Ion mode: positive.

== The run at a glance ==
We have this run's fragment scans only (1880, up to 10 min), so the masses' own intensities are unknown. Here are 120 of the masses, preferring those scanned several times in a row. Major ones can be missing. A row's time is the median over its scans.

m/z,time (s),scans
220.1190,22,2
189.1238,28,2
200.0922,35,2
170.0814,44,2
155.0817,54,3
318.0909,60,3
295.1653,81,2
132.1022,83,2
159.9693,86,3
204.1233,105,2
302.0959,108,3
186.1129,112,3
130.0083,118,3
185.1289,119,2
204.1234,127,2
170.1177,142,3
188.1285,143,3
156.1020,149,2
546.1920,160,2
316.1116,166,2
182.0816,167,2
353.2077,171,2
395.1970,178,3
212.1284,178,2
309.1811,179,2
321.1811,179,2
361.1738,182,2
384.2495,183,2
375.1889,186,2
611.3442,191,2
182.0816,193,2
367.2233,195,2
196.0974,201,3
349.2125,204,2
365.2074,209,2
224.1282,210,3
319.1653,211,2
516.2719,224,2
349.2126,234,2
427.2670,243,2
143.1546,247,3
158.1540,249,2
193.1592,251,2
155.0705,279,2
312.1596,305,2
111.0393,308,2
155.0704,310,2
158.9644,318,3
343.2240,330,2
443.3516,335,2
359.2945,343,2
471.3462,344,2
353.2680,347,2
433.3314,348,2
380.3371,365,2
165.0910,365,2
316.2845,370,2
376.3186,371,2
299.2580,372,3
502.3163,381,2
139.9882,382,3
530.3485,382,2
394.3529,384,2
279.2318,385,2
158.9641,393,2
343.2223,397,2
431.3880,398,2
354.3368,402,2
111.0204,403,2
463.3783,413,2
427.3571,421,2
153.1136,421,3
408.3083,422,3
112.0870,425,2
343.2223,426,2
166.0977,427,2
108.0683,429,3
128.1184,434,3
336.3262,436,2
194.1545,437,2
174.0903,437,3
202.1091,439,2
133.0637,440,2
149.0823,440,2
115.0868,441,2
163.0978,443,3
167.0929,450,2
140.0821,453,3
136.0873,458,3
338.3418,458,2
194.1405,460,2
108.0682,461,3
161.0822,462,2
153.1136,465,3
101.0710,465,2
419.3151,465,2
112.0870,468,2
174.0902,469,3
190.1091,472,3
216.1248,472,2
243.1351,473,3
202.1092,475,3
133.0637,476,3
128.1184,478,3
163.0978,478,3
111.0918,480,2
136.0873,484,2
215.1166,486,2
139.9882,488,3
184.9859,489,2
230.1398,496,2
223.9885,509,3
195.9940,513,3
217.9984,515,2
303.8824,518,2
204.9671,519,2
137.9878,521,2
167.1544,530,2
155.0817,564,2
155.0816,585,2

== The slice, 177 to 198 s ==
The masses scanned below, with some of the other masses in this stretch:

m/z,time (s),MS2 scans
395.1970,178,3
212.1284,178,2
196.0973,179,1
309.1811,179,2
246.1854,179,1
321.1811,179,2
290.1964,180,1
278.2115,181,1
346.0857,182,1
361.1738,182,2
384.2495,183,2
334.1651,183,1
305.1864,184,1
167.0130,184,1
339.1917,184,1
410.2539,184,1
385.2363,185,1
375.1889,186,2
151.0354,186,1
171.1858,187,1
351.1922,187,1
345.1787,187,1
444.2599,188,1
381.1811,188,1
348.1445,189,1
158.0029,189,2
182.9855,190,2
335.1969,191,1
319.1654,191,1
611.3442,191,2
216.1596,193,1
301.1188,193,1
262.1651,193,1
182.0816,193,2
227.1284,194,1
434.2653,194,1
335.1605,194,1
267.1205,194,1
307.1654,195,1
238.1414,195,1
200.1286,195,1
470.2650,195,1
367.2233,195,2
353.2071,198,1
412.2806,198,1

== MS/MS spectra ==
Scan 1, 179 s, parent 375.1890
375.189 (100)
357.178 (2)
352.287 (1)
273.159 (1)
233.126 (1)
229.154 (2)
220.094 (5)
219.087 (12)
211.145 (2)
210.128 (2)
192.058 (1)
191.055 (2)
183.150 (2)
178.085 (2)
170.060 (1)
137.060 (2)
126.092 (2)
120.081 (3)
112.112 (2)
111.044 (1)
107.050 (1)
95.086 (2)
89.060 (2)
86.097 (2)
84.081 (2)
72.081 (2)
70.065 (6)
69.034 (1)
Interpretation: Formula candidates: C18H28N2NaO5+, score 0.44. Losses from the precursor: H2O to 357.178. Low-mass fragments fit 137.060 C8H9O2+, 126.092 C7H12NO+, 120.081 C8H10N+, 112.112 C7H14N+, 111.044 C6H7O2+, 107.050 C7H7O+, 95.086 C7H11+, 89.060 C4H9O2+, 86.097 C5H12N+, 84.081 C5H10N+, 72.081 C4H10N+, 70.065 C4H8N+, 69.034 C4H5O+. Possible markers: 120.081 (phenylalanine immonium), 89.060 (polyethylene glycol unit), 86.097 (leucine or isoleucine immonium).

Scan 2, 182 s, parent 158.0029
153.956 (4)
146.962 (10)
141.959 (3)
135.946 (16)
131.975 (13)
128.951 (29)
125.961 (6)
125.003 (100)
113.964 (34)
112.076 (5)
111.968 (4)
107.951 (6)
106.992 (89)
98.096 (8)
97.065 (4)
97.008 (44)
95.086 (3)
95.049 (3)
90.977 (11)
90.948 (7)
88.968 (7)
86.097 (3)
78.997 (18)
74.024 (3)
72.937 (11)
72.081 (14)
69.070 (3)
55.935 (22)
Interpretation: No confident match or formula.

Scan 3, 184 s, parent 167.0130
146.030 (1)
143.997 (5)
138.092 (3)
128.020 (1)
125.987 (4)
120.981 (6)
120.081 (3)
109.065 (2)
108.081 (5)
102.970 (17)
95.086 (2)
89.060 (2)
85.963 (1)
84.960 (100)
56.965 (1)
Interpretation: Reads as inorganic or metal-containing ion.

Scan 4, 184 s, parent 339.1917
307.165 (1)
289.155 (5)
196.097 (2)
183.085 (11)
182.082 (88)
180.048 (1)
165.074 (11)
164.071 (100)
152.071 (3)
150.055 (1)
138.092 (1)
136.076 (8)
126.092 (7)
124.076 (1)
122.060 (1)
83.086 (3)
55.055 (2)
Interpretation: Best ion formula, uncertain: C17H27N2O5+. This ion alone may not settle the call.
Peaks:
- 289.155 C16H21N2O3+
- 182.082 C9H12NO3+
- 164.071 C9H10NO2+
- 136.076 C8H10NO+
- 126.092 C7H12NO+

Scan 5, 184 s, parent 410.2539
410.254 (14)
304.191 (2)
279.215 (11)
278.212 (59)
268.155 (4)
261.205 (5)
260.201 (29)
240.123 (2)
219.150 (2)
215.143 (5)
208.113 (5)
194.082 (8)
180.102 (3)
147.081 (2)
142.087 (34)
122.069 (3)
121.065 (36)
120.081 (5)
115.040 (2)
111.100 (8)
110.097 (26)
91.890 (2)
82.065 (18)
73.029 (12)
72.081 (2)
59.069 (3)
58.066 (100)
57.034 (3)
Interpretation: Likely formula C22H35NO6 ([M+H]+, ion C22H36NO6+).
Possible structures for C22H35NO6 [M+H]+ (probability):
- COc1ccc(C(CN(C)C)C2(OC3OCC(O)C(O)C3O)CCCCC2)cc1 (in silico): 19%
- something else: 81%
Peaks:
- 410.254 C22H36NO6+ (precursor)
- 278.212 C17H28NO2+
- 268.155 C14H22NO4+
- 260.201 C17H26NO+
- 215.143 C15H19O+
- 208.113 C15H14N+
- 194.082 C10H12NO3+
- 142.087 C7H12NO2+
- 121.065 C8H9O+
- 120.081 C8H10N+
- 110.097 C7H12N+
- 82.065 C5H8N+
- 73.029 C3H5O2+
- 58.066 C3H8N+

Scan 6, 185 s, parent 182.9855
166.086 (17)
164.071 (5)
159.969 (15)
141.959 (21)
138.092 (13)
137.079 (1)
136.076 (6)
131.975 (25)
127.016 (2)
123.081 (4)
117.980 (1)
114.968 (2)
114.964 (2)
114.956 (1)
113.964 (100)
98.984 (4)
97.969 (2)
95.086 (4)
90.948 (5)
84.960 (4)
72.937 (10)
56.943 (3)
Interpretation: Reads as inorganic or metal-containing ion.

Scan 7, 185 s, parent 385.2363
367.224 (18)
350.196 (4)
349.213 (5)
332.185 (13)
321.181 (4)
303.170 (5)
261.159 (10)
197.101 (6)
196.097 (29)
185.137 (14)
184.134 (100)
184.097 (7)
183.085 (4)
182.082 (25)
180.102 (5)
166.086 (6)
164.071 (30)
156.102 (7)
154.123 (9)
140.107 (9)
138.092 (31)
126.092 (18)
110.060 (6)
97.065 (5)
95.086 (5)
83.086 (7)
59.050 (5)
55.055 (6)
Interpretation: Low-mass fragments fit 156.102 C8H14NO2+, 154.123 C9H16NO+, 140.107 C8H14NO+, 138.092 C8H12NO+, 126.092 C7H12NO+, 110.060 C6H8NO+, 97.065 C6H9O+, 83.086 C6H11+, 59.050 C3H7O+, 55.055 C4H7+.

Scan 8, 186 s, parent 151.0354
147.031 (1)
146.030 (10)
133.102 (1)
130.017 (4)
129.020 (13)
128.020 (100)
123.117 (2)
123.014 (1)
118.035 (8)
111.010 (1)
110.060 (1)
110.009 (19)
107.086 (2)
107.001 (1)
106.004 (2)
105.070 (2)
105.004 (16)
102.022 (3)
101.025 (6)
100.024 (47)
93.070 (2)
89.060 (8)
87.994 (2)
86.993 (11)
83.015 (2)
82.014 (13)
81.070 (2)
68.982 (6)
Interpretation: Likely magnesium adduct ion: MgC5H7N2O2+.

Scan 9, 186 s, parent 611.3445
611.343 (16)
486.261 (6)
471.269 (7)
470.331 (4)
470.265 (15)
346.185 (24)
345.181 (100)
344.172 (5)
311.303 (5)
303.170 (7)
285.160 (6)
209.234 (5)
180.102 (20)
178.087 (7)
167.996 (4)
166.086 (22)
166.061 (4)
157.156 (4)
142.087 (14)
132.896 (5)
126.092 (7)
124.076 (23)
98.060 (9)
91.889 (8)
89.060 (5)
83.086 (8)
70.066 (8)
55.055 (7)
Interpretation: Likely formula C33H46N4O7 ([M+H]+, ion C33H47N4O7+). Likely class: Tetrapyrroles and derivatives.
Possible structures for C33H46N4O7 [M+H]+ (probability):
- CCC1C(C=C2NC(Cc3[nH]c(CC4NC(=O)C(C(C)O)=C4C)c(C)c3CCC(=O)O)=C(CCC(=O)O)C2C)NC(=O)C1C: 9%
- CCC1C(CC2=NC(Cc3[nH]c(CC4NC(=O)C(CCO)=C4C)c(C)c3CCC(=O)O)C(CCC(=O)O)=C2C)NC(=O)C1C (in silico): 7%
- CCC1=C(C)C(Cc2[nH]c(Cc3[nH]c(CC4NC(=O)C(C)C4CCO)c(C)c3CCC(=O)O)c(CCC(=O)O)c2C)NC1=O (in silico): 4%
- something else: 80%
Peaks:
- 611.343 C33H47N4O7+ (precursor)
- 486.261 C26H36N3O6+
- 470.265 C26H36N3O5+
- 345.181 C19H25N2O4+
- 303.170 C17H23N2O3+
- 285.160 C17H21N2O2+
- 180.102 C10H14NO2+
- 178.087 C10H12NO2+
- 166.086 C9H12NO2+
- 166.061 C7H8N3O2+
- 142.087 C7H12NO2+
- 126.092 C7H12NO+
- 124.076 C7H10NO+
- 98.060 C5H8NO+
- 83.086 C6H11+
- 70.066 C4H8N+
- 55.055 C4H7+

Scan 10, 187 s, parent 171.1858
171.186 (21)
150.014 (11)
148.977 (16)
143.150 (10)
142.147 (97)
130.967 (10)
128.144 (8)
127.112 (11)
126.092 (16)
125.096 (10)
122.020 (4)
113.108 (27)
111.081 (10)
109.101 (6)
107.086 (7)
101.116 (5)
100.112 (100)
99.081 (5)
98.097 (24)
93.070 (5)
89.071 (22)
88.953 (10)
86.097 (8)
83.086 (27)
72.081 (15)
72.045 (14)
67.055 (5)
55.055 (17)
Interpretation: Likely formula C10H22N2 ([M+H]+, ion C10H23N2+).
Peaks:
- 171.186 C10H23N2+ (precursor)
- 128.144 C8H18N+ loss of C2H5N
- 113.108 C6H13N2+ loss of C4H10
- 100.112 C6H14N+ loss of C4H9N
- 98.097 C6H12N+ loss of C4H11N
- 93.070 C7H9+
- 86.097 C5H12N+ loss of C5H11N
- 83.086 C6H11+ loss of C4H12N2
- 72.081 C4H10N+ loss of C6H13N
- 67.055 C5H7+
- 55.055 C4H7+

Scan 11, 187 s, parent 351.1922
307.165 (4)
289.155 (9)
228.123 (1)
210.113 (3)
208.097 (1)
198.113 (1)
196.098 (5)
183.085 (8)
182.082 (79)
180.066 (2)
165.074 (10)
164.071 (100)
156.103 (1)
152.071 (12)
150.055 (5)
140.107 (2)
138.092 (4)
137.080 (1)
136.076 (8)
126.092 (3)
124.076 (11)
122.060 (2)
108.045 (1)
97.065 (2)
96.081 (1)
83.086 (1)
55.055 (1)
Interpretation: Formula candidates: C18H27N2O5+, score 0.15. Low-mass fragments fit 152.071 C8H10NO2+, 136.076 C8H10NO+, 124.076 C7H10NO+.

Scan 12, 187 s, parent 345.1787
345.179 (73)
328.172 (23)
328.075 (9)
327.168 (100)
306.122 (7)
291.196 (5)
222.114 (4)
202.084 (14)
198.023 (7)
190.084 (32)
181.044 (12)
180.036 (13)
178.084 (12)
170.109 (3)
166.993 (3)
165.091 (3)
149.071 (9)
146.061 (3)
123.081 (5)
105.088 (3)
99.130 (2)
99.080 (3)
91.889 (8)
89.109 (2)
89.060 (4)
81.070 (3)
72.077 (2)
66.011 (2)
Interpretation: Best ion formula, uncertain: C17H26N2NaO4+. A better scan would help confirm this.
Peaks:
- 345.179 C17H26N2NaO4+ (precursor)
- 327.168 C17H24N2NaO3+ loss of H2O
- 222.114 C12H16NO3+
- 202.084 C10H13NNaO2+
- 190.084 C9H13NNaO2+
- 178.084 C8H13NNaO2+
- 149.071 C8H9N2O+
- 123.081 C8H11O+

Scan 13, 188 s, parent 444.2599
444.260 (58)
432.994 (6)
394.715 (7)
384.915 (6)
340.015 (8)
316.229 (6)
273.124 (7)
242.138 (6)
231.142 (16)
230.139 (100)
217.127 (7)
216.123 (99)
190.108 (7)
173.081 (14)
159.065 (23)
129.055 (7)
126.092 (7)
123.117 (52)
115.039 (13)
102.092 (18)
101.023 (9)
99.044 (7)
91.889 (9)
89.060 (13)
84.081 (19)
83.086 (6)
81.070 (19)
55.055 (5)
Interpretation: Best ion formula, uncertain: C22H38NO8+.
Possible structures for C22H37NO8 [M+H]+ (probability):
- CCOC(=O)CCC(=O)OCCN1C(C)(C)CC(OC(=O)CCC(=O)OC)CC1(C)C (in silico): 12%
- something else: 88%
Peaks:
- 444.260 C22H38NO8+ (precursor)
- 230.139 C11H20NO4+
- 216.123 C10H18NO4+
- 190.108 C8H16NO4+
- 173.081 C8H13O4+
- 159.065 C7H11O4+
- 129.055 C6H9O3+
- 126.092 C7H12NO+
- 123.117 C9H15+
- 115.039 C5H7O3+
- 102.092 C5H12NO+
- 101.023 C4H5O3+
- 99.044 C5H7O2+
- 89.060 C4H9O2+
- 84.081 C5H10N+
- 83.086 C6H11+
- 81.070 C6H9+
- 55.055 C4H7+

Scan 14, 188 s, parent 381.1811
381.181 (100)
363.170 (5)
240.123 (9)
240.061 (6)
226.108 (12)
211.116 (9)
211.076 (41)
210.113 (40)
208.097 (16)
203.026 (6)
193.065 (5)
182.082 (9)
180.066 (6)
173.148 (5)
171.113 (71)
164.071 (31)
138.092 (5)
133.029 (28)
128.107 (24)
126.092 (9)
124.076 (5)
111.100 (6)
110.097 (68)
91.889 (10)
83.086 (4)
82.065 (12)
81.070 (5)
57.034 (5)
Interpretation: Likely formula C22H24N2O4 ([M+H]+, ion C22H25N2O4+).
Possible structures for C22H24N2O4 [M+H]+ (probability):
- O=C(NC(c1ccccc1)c1ccccc1C(=O)O)OC1CN2CCC1CC2 (in silico): 13%
- O=C(NC(c1ccccc1)c1cccc(C(=O)O)c1)OC1CN2CCC1CC2: 6%
- O=C(NC(C(=O)O)(c1ccccc1)c1ccccc1)OC1CN2CCC1CC2 (in silico): 5%
- something else: 76%
Peaks:
- 381.181 C22H25N2O4+ (precursor)
- 363.170 C22H23N2O3+ loss of H2O
- 240.123 C12H18NO4+
- 226.108 C11H16NO4+
- 211.076 C14H11O2+
- 210.113 C11H16NO3+
- 208.097 C11H14NO3+
- 193.065 C14H9O+
- 182.082 C9H12NO3+
- 180.066 C9H10NO3+
- 171.113 C8H15N2O2+
- 164.071 C9H10NO2+
- 138.092 C8H12NO+
- 133.029 C8H5O2+
- 128.107 C7H14NO+
- 126.092 C7H12NO+
- 124.076 C7H10NO+
- 110.097 C7H12N+
- 83.086 C6H11+
- 82.065 C5H8N+
- 81.070 C6H9+
- 57.034 C3H5O+

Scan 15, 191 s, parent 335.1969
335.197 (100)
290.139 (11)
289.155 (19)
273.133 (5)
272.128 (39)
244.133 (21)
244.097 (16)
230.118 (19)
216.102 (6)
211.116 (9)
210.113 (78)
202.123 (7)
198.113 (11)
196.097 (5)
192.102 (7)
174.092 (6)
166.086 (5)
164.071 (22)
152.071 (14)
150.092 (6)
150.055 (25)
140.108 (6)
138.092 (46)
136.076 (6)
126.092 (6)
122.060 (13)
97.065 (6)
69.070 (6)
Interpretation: Likely formula C18H26N2O4 ([M+H]+, ion C18H27N2O4+).
Peaks:
- 335.197 C18H27N2O4+ (precursor)
- 290.139 C16H20NO4+ loss of C2H7N
- 289.155 C16H21N2O3+ loss of C2H6O
- 272.128 C16H18NO3+
- 244.133 C15H18NO2+ loss of C3H9NO2
- 230.118 C14H16NO2+
- 216.102 C13H14NO2+
- 210.113 C11H16NO3+
- 202.123 C13H16NO+
- 198.113 C10H16NO3+
- 196.097 C10H14NO3+
- 192.102 C11H14NO2+
- 174.092 C11H12NO+
- 166.086 C9H12NO2+
- 164.071 C9H10NO2+
- 152.071 C8H10NO2+
- 150.092 C9H12NO+
- 150.055 C8H8NO2+
- 140.108 C8H14NO+
- 138.092 C8H12NO+
- 136.076 C8H10NO+
- 126.092 C7H12NO+
- 122.060 C7H8NO+
- 97.065 C6H9O+
- 69.070 C5H9+

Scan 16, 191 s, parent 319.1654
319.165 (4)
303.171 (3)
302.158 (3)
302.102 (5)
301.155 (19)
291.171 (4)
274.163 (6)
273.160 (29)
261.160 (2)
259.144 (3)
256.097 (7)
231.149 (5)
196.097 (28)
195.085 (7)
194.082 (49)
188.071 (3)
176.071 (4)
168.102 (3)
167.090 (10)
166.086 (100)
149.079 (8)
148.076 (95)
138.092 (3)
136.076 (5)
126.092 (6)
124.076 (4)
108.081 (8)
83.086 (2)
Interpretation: Likely formula C17H22N2O4 ([M+H]+, ion C17H23N2O4+).
Peaks:
- 319.165 C17H23N2O4+ (precursor)
- 301.155 C17H21N2O3+ loss of H2O
- 273.160 C16H21N2O2+ loss of CH2O2
- 256.097 C15H14NO3+
- 231.149 C14H19N2O+ loss of C3H4O3
- 196.097 C10H14NO3+
- 194.082 C10H12NO3+
- 176.071 C10H10NO2+
- 166.086 C9H12NO2+
- 148.076 C9H10NO+
- 136.076 C8H10NO+
- 126.092 C7H12NO+
- 124.076 C7H10NO+
- 108.081 C7H10N+

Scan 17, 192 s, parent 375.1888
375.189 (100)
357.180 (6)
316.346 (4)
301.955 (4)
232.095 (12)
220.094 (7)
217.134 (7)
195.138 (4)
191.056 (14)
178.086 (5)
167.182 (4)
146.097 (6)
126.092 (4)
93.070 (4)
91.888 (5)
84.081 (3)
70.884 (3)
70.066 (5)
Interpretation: Best ion formula, uncertain: C18H28N2NaO5+. This ion alone may not settle the call.
Peaks:
- 375.189 C18H28N2NaO5+ (precursor)
- 357.180 C18H26N2NaO4+ loss of H2O
- 232.095 C11H15NNaO3+
- 220.094 C10H15NNaO3+
- 217.134 C13H17N2O+
- 195.138 C12H19O2+
- 191.056 C8H10NNaO3+•
- 146.097 C10H12N+
- 126.092 C7H12NO+
- 93.070 C7H9+
- 84.081 C5H10N+
- 70.066 C4H8N+

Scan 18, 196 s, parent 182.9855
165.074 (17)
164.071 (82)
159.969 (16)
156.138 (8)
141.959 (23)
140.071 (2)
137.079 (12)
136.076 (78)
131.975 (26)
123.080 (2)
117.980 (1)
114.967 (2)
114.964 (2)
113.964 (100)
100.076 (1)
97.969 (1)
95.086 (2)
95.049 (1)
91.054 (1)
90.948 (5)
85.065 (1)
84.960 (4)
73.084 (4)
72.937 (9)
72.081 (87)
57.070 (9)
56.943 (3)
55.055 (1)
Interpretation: Likely iron adduct ion: FeC5H7N2O2+. A better scan would help confirm this.

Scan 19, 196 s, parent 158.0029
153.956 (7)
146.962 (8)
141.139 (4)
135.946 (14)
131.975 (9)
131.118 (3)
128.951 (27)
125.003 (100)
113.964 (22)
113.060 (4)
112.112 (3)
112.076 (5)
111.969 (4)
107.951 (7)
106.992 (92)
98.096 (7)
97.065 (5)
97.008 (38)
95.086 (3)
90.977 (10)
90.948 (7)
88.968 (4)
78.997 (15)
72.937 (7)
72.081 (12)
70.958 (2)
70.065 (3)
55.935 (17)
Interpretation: Not annotated.

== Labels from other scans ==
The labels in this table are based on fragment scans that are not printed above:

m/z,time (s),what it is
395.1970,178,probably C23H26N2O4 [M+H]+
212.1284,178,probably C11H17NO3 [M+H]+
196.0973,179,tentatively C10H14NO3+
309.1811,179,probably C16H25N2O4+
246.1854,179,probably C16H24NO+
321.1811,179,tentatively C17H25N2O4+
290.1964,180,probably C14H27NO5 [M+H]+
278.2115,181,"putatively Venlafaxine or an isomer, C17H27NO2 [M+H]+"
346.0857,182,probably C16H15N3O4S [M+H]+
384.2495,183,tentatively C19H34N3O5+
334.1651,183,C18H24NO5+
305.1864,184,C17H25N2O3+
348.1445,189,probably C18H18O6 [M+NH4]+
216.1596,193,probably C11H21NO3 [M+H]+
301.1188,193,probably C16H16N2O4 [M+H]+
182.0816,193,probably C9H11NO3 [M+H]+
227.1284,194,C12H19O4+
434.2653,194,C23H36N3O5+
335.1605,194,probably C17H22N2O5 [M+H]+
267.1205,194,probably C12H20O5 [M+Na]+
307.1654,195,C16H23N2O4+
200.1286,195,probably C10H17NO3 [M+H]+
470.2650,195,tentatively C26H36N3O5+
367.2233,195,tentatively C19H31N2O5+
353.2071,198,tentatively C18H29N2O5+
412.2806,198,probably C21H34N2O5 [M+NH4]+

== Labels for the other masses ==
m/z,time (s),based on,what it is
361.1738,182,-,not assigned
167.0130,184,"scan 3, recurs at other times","probably an inorganic or metal-containing ion (perhaps background, or a peak's tail)"
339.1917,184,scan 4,tentatively C17H27N2O5+
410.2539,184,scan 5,probably C22H35NO6 [M+H]+
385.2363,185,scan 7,not assigned
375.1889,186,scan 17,tentatively C18H28N2NaO5+
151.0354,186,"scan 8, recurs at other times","probably a magnesium adduct ion (perhaps background, or a peak's tail)"
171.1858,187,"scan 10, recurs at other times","probably C10H22N2 [M+H]+ (perhaps background, or a peak's tail)"
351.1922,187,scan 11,not assigned
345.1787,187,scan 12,tentatively C17H26N2NaO4+
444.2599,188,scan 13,tentatively C22H38NO8+
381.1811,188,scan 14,probably C22H24N2O4 [M+H]+
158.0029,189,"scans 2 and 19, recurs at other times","not assigned (perhaps background, or a peak's tail)"
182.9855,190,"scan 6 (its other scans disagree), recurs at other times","probably an inorganic or metal-containing ion (perhaps background, or a peak's tail)"
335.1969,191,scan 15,probably C18H26N2O4 [M+H]+
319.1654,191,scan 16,probably C17H22N2O4 [M+H]+
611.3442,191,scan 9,probably C33H46N4O7 [M+H]+
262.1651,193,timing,probably [M+NH4]+ of the molecule that gives 267.1205 (C12H20O5)
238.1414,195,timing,probably [M+Na]+ of the molecule that gives 216.1596 (C11H21NO3)

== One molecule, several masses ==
- At 193 s, 2 masses probably come from one molecule, C11H21NO3: 216.1596 [M+H]+ and 238.1414 [M+Na]+.
- At 194 s, 2 masses probably come from one molecule, C12H20O5: 267.1205 [M+Na]+ and 262.1651 [M+NH4]+.